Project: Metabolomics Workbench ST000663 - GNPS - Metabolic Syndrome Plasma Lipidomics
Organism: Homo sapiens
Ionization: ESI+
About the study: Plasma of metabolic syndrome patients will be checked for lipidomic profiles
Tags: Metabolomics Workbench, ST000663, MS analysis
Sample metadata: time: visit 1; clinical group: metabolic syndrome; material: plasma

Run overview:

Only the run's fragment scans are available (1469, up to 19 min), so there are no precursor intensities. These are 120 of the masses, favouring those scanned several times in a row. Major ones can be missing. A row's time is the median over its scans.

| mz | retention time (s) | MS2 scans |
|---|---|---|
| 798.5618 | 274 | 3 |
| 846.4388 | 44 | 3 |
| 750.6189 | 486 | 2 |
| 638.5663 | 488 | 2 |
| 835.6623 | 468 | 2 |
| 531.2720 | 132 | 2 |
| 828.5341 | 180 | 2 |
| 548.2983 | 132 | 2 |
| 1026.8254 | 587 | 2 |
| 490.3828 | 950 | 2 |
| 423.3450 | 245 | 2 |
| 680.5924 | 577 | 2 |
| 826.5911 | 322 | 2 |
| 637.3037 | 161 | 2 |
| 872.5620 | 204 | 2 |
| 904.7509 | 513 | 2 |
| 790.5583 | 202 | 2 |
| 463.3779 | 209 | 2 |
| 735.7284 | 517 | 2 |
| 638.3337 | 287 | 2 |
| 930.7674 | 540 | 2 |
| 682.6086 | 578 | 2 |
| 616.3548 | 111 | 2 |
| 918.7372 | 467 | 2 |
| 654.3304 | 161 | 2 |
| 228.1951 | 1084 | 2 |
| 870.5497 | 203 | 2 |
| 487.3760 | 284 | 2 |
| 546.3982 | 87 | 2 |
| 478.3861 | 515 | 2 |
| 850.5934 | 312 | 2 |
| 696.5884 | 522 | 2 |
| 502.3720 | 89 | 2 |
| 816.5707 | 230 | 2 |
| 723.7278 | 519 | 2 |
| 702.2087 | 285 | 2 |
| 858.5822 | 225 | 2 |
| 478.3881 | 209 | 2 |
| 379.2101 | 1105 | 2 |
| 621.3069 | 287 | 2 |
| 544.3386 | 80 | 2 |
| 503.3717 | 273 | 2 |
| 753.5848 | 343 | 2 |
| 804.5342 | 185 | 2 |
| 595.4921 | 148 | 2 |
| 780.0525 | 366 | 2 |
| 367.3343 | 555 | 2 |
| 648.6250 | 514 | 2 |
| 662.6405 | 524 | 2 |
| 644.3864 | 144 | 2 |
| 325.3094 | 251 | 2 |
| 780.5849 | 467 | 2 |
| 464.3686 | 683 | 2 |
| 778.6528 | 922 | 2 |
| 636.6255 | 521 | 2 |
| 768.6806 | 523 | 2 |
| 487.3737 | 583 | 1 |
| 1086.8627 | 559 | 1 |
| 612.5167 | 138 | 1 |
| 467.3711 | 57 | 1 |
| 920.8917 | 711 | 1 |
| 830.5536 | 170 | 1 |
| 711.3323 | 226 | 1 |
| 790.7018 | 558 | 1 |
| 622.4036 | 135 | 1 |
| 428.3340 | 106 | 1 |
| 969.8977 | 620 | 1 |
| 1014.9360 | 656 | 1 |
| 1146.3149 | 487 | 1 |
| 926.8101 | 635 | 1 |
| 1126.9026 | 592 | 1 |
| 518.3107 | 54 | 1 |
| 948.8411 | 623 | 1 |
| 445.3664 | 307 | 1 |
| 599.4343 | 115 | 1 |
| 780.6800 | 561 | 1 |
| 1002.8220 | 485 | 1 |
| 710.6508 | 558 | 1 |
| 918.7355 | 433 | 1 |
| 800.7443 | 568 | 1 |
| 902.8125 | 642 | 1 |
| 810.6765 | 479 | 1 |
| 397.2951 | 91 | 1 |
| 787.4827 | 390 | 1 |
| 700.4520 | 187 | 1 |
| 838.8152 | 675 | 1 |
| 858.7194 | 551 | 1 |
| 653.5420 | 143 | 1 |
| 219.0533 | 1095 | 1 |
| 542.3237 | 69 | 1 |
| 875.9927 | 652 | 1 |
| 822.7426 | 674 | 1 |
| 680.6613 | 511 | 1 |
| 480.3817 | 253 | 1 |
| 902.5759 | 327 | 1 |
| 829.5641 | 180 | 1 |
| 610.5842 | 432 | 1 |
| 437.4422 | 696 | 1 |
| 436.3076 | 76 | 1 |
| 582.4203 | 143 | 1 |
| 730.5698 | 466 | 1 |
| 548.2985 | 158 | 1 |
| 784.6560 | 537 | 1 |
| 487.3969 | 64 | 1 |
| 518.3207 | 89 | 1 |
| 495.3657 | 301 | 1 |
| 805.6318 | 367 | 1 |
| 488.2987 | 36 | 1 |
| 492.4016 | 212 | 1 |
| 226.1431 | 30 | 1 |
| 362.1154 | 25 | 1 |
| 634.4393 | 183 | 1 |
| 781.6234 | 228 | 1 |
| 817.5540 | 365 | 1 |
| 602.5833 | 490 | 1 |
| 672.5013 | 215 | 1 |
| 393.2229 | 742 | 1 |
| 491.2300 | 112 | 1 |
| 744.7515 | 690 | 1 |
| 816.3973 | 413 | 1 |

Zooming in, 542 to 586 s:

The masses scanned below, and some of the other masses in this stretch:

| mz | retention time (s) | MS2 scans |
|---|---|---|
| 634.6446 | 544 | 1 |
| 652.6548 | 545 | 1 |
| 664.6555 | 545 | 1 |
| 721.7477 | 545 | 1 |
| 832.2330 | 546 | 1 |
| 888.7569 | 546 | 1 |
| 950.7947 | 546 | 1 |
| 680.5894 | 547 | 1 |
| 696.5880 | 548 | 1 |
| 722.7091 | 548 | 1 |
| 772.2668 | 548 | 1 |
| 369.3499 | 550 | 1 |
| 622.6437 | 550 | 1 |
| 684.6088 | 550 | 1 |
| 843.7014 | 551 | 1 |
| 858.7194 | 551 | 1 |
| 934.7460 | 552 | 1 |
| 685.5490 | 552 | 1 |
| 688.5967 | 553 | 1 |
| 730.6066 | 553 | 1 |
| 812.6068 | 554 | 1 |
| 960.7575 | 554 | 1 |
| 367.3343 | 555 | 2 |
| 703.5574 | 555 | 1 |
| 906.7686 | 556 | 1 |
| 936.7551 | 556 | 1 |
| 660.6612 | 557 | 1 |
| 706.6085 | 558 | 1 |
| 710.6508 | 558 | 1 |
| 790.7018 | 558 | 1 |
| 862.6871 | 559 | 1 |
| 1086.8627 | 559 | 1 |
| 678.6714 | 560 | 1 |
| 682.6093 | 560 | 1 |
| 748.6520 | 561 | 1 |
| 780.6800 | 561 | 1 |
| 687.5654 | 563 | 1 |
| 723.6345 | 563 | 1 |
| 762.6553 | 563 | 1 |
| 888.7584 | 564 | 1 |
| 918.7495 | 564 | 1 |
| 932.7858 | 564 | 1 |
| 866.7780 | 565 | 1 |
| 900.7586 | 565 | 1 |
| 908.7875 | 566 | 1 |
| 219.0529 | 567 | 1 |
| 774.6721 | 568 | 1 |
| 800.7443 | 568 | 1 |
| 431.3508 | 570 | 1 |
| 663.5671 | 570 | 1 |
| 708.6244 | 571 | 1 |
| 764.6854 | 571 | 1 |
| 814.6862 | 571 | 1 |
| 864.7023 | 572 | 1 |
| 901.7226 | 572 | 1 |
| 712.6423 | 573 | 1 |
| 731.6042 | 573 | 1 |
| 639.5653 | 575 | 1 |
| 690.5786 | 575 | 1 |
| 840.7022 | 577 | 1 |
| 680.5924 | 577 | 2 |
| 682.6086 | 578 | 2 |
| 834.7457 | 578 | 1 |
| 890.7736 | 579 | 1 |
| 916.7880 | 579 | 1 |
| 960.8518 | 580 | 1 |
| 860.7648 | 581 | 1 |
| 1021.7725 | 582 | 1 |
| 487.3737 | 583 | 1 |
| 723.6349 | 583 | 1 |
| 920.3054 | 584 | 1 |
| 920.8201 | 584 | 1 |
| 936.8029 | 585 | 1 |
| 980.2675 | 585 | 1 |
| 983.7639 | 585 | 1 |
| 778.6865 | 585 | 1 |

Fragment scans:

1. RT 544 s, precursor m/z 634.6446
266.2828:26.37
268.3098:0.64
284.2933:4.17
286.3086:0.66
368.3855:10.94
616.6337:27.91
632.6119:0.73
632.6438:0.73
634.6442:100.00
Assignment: Composition C42H84NO2+; not identified further.
Peak formulas, by exact mass:
  266.2828: C18H36N+
  284.2933: C18H38NO+
  368.3855: C24H50NO+
  616.6337: C42H82NO+ loss of H2O
  634.6442: precursor

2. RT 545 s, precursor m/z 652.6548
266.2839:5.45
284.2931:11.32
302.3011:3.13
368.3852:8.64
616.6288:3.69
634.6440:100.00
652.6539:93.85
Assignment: C42H85NO3, seen as [M+H]+: Cer 42:0;O2.
Peak formulas, by exact mass:
  266.2839: C18H36N+
  284.2931: C18H38NO+
  634.6440: C42H84NO2+ loss of H2O
  652.6539: precursor

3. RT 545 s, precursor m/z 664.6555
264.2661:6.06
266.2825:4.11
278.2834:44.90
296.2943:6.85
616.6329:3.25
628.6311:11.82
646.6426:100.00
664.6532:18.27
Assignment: Composition C43H86NO3+; not identified further.

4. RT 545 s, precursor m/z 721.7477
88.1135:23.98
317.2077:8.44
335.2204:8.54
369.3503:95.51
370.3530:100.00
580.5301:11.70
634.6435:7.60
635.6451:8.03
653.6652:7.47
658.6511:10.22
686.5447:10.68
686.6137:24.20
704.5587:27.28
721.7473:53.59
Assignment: Ranked ion formulas (unconfirmed): C47H97N2O2+, score 0.11.

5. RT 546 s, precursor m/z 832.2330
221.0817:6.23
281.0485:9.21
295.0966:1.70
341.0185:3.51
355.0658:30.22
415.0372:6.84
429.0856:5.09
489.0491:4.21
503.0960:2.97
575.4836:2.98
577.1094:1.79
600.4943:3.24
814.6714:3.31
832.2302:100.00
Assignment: Reads as siloxane background ion.

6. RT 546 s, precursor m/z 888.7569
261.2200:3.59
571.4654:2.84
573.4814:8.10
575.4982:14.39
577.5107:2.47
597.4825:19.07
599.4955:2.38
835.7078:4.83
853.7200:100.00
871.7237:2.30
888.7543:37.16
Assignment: C55H102NO7+; most likely C55H98O7 as [M+NH4]+. No structure assigned. Class: Glycerolipids.
Peak formulas, by exact mass:
  575.4982: C37H67O4+
  853.7200: C55H97O6+ loss of H2O + NH3
  888.7543: precursor

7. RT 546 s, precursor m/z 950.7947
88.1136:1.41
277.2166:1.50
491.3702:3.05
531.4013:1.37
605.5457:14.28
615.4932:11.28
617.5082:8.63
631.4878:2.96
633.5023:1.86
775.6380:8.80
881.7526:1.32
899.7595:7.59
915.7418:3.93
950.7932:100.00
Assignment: Tentative composition C57H108NO9+.
Peak formulas, by exact mass:
  277.2166: C18H29O2+
  605.5457: C39H73O4+
  617.5082: C39H69O5+
  775.6380: C48H87O7+
  899.7595: C56H101NO7+•
  950.7932: precursor

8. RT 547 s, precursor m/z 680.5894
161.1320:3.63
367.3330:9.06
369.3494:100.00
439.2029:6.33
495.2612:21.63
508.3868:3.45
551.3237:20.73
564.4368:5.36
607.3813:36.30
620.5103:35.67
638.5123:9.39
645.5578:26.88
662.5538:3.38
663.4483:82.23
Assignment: Tentative composition C45H78NO3+. A better scan would help confirm this.

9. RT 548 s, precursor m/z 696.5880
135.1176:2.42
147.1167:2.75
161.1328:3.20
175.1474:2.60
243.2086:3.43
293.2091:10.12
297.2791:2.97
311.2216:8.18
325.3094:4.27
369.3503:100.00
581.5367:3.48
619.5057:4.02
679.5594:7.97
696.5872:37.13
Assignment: C45H78NO4+; most likely C45H74O4 as [M+NH4]+. No structure assigned. Class: Steroids and steroid derivatives.
Peak formulas, by exact mass:
  293.2091: C18H29O3+
  311.2216: C18H31O4+
  325.3094: C21H41O2+
  369.3503: C27H45+
  619.5057: C42H67O3+
  696.5872: precursor

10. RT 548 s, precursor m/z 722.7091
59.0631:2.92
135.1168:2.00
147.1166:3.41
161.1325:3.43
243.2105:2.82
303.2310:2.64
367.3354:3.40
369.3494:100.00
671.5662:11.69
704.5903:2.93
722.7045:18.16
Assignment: Ranked ion formulas (unconfirmed): C50H92NO+, score 0.16.

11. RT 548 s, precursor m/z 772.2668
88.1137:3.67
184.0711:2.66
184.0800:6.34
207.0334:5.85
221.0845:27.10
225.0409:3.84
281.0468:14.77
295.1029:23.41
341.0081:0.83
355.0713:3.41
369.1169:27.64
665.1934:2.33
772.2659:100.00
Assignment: Reads as siloxane background ion.

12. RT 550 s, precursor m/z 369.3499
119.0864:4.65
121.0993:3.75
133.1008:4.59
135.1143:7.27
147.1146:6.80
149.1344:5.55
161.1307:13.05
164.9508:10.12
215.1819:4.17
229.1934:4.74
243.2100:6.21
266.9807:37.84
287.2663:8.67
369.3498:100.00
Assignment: Tentative composition C27H45+. A better scan would help confirm this.

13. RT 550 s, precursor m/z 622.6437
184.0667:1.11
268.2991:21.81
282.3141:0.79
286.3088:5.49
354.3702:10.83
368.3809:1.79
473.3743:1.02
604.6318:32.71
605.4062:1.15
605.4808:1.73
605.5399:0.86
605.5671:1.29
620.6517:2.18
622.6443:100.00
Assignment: Tentative composition C41H84NO2+. A better scan would help confirm this.
Peak formulas, by exact mass:
  268.2991: C18H38N+
  286.3088: C18H40NO+
  354.3702: C23H48NO+
  622.6443: precursor

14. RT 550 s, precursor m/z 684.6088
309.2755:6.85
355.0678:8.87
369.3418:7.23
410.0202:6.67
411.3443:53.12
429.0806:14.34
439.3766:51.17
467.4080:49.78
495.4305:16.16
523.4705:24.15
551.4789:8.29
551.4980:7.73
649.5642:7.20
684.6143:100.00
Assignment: Composition C41H82NO6+; not identified further. Class: Glycerolipids.
Peak formulas, by exact mass:
  411.3443: C25H47O4+
  439.3766: C27H51O4+
  467.4080: C29H55O4+
  523.4705: C33H63O4+
  684.6143: precursor

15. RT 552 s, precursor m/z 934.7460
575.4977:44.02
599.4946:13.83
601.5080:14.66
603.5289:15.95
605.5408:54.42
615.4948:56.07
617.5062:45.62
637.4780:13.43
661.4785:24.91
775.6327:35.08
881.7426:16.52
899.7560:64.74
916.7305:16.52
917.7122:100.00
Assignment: Tentative composition C57H101NNaO7+. Another ion of the same compound would help confirm this.
Peak formulas, by exact mass:
  575.4977: C35H68NaO4+
  601.5080: C38H67NO4+•
  603.5289: C37H72NaO4+
  605.5408: C38H71NO4+•
  617.5062: C37H70NaO5+
  661.4785: C41H66NaO5+
  916.7305: C57H99NNaO6+ loss of H2O
  917.7122: C57H98NaO7+ loss of NH3

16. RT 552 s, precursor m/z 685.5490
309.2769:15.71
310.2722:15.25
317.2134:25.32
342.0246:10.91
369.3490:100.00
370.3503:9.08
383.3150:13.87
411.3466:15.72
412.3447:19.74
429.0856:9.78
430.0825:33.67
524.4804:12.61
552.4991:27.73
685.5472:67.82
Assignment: Composition C45H74NaO3+; not identified further. Another ion of the same compound would help confirm this.

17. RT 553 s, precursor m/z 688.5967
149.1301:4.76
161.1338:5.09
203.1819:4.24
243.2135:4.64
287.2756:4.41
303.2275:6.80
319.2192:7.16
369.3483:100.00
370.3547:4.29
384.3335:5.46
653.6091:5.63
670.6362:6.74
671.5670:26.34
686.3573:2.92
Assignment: Tentative composition C47H78NO2+.
Peak formulas, by exact mass:
  369.3483: C27H45+

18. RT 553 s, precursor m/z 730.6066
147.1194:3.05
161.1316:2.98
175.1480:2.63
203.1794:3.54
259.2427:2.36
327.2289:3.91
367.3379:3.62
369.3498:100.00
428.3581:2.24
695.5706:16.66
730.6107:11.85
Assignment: Probably CE 22:6;O, C49H76O3, as [M+NH4]+.
Peak formulas, by exact mass:
  369.3498: C27H45+
  695.5706: C49H75O2+ loss of H2O + NH3
  730.6107: precursor

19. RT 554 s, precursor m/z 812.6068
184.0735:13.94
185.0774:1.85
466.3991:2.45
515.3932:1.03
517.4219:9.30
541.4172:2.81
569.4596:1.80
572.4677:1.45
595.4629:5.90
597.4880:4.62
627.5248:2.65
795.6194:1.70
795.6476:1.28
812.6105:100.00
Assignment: PC 38:3, C46H86NO8P, [M+H]+; phosphatidylcholine by its class-specific fragments.
Peak formulas, by exact mass:
  184.0735: C5H15NO4P+
  466.3991: C25H57NO4P+
  517.4219: C33H57O4+
  572.4677: C36H62NO4+
  627.5248: C40H69NO4+•
  812.6105: precursor

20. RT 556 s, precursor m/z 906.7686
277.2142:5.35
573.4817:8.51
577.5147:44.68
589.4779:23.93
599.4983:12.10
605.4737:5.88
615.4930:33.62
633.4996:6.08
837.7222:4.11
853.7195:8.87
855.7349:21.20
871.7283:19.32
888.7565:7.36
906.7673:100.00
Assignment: Composition C55H104NO8+; not identified further. Class: Glycerolipids.
Peak formulas, by exact mass:
  277.2142: C18H29O2+
  577.5147: C37H69O4+
  589.4779: C37H65O5+
  605.4737: C37H65O6+
  633.4996: C38H67NO6+•
  837.7222: C51H97O8+ loss of C4H7N
  855.7349: C54H97NO6+•
  906.7673: precursor

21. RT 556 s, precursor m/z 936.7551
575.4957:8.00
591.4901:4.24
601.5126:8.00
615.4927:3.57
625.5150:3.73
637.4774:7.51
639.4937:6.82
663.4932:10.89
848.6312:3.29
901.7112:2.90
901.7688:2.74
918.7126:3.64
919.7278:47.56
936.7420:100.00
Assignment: Tentative composition C59H102NO7+.

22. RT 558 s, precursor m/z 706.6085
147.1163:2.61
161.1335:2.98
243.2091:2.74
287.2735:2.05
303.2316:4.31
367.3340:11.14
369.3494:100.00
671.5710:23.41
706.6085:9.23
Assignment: [M+NH4]+ of CE 20:4;O, C47H76O3.
Peak formulas, by exact mass:
  303.2316: C20H31O2+
  367.3340: C27H43+
  369.3494: C27H45+
  671.5710: C47H75O2+ loss of H2O + NH3
  706.6085: precursor

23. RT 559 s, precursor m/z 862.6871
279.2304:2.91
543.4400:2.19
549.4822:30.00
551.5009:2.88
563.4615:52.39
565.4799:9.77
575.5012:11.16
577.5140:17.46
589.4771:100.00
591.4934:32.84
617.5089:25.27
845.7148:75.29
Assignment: Tentative composition C55H92NO6+.
Peak formulas, by exact mass:
  565.4799: C35H65O5+
  575.5012: C37H67O4+
  577.5140: C37H69O4+
  589.4771: C37H65O5+
  591.4934: C37H67O5+
  617.5089: C39H69O5+

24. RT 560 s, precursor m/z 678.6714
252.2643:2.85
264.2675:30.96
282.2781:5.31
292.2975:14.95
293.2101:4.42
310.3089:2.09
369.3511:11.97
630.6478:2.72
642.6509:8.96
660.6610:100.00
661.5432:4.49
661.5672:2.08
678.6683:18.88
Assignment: ceramide; Cer 44:1;O2; C44H87NO3; [M+H]+.
Peak formulas, by exact mass:
  264.2675: C18H34N+
  282.2781: C18H36NO+
  292.2975: C20H38N+
  369.3511: C27H45+
  642.6509: C44H84NO+ loss of 2 H2O
  660.6610: C44H86NO2+ loss of H2O
  678.6683: precursor

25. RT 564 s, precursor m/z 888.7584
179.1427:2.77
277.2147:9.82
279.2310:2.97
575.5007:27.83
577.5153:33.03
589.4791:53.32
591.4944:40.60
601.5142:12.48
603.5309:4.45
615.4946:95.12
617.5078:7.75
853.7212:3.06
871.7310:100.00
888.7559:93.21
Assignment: C55H102NO7+; most likely C55H98O7 as [M+NH4]+. No structure assigned.
Peak formulas, by exact mass:
  277.2147: C18H29O2+
  575.5007: C37H67O4+
  577.5153: C37H69O4+
  589.4791: C37H65O5+
  591.4944: C37H67O5+
  601.5142: C39H69O4+
  603.5309: C39H71O4+
  615.4946: C39H67O5+
  871.7310: C55H99O7+ loss of NH3
  888.7559: precursor

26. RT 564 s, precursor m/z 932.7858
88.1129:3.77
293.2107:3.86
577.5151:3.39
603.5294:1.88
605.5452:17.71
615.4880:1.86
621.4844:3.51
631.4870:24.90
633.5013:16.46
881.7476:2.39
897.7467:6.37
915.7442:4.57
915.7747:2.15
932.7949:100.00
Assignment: Tentative composition C57H106NO8+.

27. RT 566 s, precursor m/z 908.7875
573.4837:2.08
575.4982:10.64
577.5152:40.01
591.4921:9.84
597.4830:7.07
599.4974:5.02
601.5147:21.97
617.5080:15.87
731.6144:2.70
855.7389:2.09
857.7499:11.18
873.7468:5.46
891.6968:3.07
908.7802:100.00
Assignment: Unknown.

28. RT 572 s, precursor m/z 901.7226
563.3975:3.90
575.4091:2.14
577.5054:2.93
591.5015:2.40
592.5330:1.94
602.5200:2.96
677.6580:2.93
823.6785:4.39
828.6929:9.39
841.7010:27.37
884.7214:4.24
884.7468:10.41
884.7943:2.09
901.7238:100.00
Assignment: Tentative composition C59H97O6+. Another ion of the same compound would help confirm this.
Peak formulas, by exact mass:
  575.4091: C38H55O4+
  591.5015: C37H67O5+
  677.6580: C48H85O+
  823.6785: C53H91O6+ loss of C6H6
  828.6929: C56H92O4+•
  841.7010: C57H93O4+ loss of C2H4O2
  884.7214: C59H96O5+•
  901.7238: precursor

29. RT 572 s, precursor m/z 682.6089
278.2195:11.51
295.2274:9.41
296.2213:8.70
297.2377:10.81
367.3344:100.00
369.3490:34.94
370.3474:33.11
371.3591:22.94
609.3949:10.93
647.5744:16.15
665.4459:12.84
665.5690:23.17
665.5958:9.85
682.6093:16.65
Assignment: Composition C45H80NO3+; not identified further. Class: Steroids and steroid derivatives.
Peak formulas, by exact mass:
  295.2274: C18H31O3+
  296.2213: C17H30NO3+
  367.3344: C27H43+
  369.3490: C27H45+
  370.3474: C26H44N+
  647.5744: C45H75O2+ loss of H2O + NH3
  682.6093: precursor

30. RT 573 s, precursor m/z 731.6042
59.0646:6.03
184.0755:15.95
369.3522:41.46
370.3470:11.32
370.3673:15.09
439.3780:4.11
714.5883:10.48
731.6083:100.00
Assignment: Tentative composition C41H84N2O6P+.
Peak formulas, by exact mass:
  184.0755: C12H10NO+
  369.3522: C27H45+
  370.3470: C26H44N+
  370.3673: C23H48NO2+
  731.6083: precursor

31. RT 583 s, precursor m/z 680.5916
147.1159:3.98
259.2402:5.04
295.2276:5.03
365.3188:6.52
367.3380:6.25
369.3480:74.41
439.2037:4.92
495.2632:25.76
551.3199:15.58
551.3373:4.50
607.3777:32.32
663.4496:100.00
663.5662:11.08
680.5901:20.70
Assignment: Composition C45H78NO3+; not identified further. A better scan would help confirm this. Much of the strong signal is not assigned to this ion.

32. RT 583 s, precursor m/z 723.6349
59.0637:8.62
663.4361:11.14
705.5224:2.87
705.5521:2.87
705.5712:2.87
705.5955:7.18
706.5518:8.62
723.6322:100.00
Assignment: Composition C47H83N2O3+; not identified further. Another ion of the same compound would help confirm this.

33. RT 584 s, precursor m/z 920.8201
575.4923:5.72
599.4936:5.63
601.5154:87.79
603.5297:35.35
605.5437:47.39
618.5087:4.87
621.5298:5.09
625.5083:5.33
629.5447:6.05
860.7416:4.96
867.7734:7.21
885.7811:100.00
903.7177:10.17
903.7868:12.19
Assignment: Composition C57H110NO7+; not identified further.

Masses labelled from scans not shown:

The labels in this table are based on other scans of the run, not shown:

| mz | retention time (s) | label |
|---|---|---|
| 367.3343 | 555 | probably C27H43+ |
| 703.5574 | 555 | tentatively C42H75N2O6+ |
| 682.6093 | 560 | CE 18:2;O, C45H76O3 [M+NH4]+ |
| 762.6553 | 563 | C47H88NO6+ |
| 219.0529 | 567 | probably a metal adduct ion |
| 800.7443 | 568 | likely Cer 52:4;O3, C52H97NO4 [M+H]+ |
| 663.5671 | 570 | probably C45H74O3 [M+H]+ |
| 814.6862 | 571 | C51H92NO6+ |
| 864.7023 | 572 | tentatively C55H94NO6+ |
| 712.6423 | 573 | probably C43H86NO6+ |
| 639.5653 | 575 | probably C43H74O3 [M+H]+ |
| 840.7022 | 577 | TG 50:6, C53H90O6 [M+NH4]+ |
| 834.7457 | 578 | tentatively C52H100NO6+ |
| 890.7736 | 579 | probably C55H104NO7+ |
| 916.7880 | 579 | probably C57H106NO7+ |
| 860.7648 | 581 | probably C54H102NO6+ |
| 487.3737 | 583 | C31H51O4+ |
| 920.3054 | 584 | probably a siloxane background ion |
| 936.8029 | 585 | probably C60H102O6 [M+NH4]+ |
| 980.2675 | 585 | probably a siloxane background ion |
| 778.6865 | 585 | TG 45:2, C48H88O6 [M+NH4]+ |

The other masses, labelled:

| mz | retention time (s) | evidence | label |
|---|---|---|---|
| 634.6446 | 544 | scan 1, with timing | probably [M+H-H2O]+ of the molecule that gives 652.6548 (putatively Cer 42:0;O2) |
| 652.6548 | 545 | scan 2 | putatively Cer 42:0;O2, C42H85NO3 [M+H]+ |
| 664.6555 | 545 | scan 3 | probably C43H86NO3+ |
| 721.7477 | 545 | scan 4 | no label |
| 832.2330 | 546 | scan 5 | probably a siloxane background ion |
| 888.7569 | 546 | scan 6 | probably C55H98O7 [M+NH4]+ |
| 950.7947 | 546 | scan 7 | tentatively C57H108NO9+ |
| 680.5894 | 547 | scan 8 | tentatively C45H78NO3+ |
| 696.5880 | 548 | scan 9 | probably C45H74O4 [M+NH4]+ |
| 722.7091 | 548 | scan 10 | no label |
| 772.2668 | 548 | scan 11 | probably a siloxane background ion |
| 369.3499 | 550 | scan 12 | tentatively C27H45+ |
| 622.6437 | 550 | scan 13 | tentatively C41H84NO2+ |
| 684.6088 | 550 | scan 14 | C41H82NO6+ |
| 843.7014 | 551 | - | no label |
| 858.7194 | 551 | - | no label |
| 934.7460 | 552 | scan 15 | tentatively C57H101NNaO7+ |
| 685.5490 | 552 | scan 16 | probably C45H74NaO3+ |
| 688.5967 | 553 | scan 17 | tentatively C47H78NO2+ |
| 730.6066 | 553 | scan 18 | likely CE 22:6;O, C49H76O3 [M+NH4]+ |
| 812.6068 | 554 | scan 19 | PC 38:3, C46H86NO8P [M+H]+ |
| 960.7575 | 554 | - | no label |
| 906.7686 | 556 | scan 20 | C55H104NO8+ |
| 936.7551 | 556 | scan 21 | tentatively C59H102NO7+ |
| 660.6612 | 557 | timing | probably [M+H-H2O]+ of the molecule that gives 678.6714 (Cer 44:1;O2) |
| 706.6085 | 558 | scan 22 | CE 20:4;O, C47H76O3 [M+NH4]+ |
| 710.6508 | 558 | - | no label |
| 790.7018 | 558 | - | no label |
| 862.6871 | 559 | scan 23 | tentatively C55H92NO6+ |
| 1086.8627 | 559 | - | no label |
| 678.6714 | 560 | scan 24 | Cer 44:1;O2, C44H87NO3 [M+H]+ |
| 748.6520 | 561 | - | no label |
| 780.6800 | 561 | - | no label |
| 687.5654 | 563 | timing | probably [M+Na]+ of the molecule that gives 682.6093 (CE 18:2;O) |
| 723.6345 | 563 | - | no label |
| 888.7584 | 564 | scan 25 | probably C55H98O7 [M+NH4]+ |
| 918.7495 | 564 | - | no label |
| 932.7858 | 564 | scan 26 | tentatively C57H106NO8+ |
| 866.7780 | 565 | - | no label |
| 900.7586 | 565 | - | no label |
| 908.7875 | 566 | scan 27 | no label |
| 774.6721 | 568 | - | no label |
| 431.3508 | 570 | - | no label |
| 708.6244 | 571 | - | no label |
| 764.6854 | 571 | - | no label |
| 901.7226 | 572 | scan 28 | tentatively C59H97O6+ |
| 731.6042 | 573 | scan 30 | tentatively C41H84N2O6P+ |
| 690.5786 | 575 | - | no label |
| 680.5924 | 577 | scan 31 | probably C45H78NO3+ (the spectrum may be mixed) |
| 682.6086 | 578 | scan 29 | C45H80NO3+ |
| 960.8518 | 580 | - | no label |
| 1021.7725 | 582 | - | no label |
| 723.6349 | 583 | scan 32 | probably C47H83N2O3+ |
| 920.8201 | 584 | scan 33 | probably C57H110NO7+ |
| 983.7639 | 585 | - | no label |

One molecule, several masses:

- At 545 s, 2 masses probably come from one molecule, putatively Cer 42:0;O2 (C42H85NO3): 652.6548 [M+H]+ and 634.6446 [M+H-H2O]+.
- At 560 s, 2 masses probably come from one molecule, Cer 44:1;O2 (C44H87NO3): 678.6714 [M+H]+ and 660.6612 [M+H-H2O]+.
- At 560 s, 2 masses probably come from one molecule, CE 18:2;O (C45H76O3): 682.6093 [M+NH4]+ and 687.5654 [M+Na]+.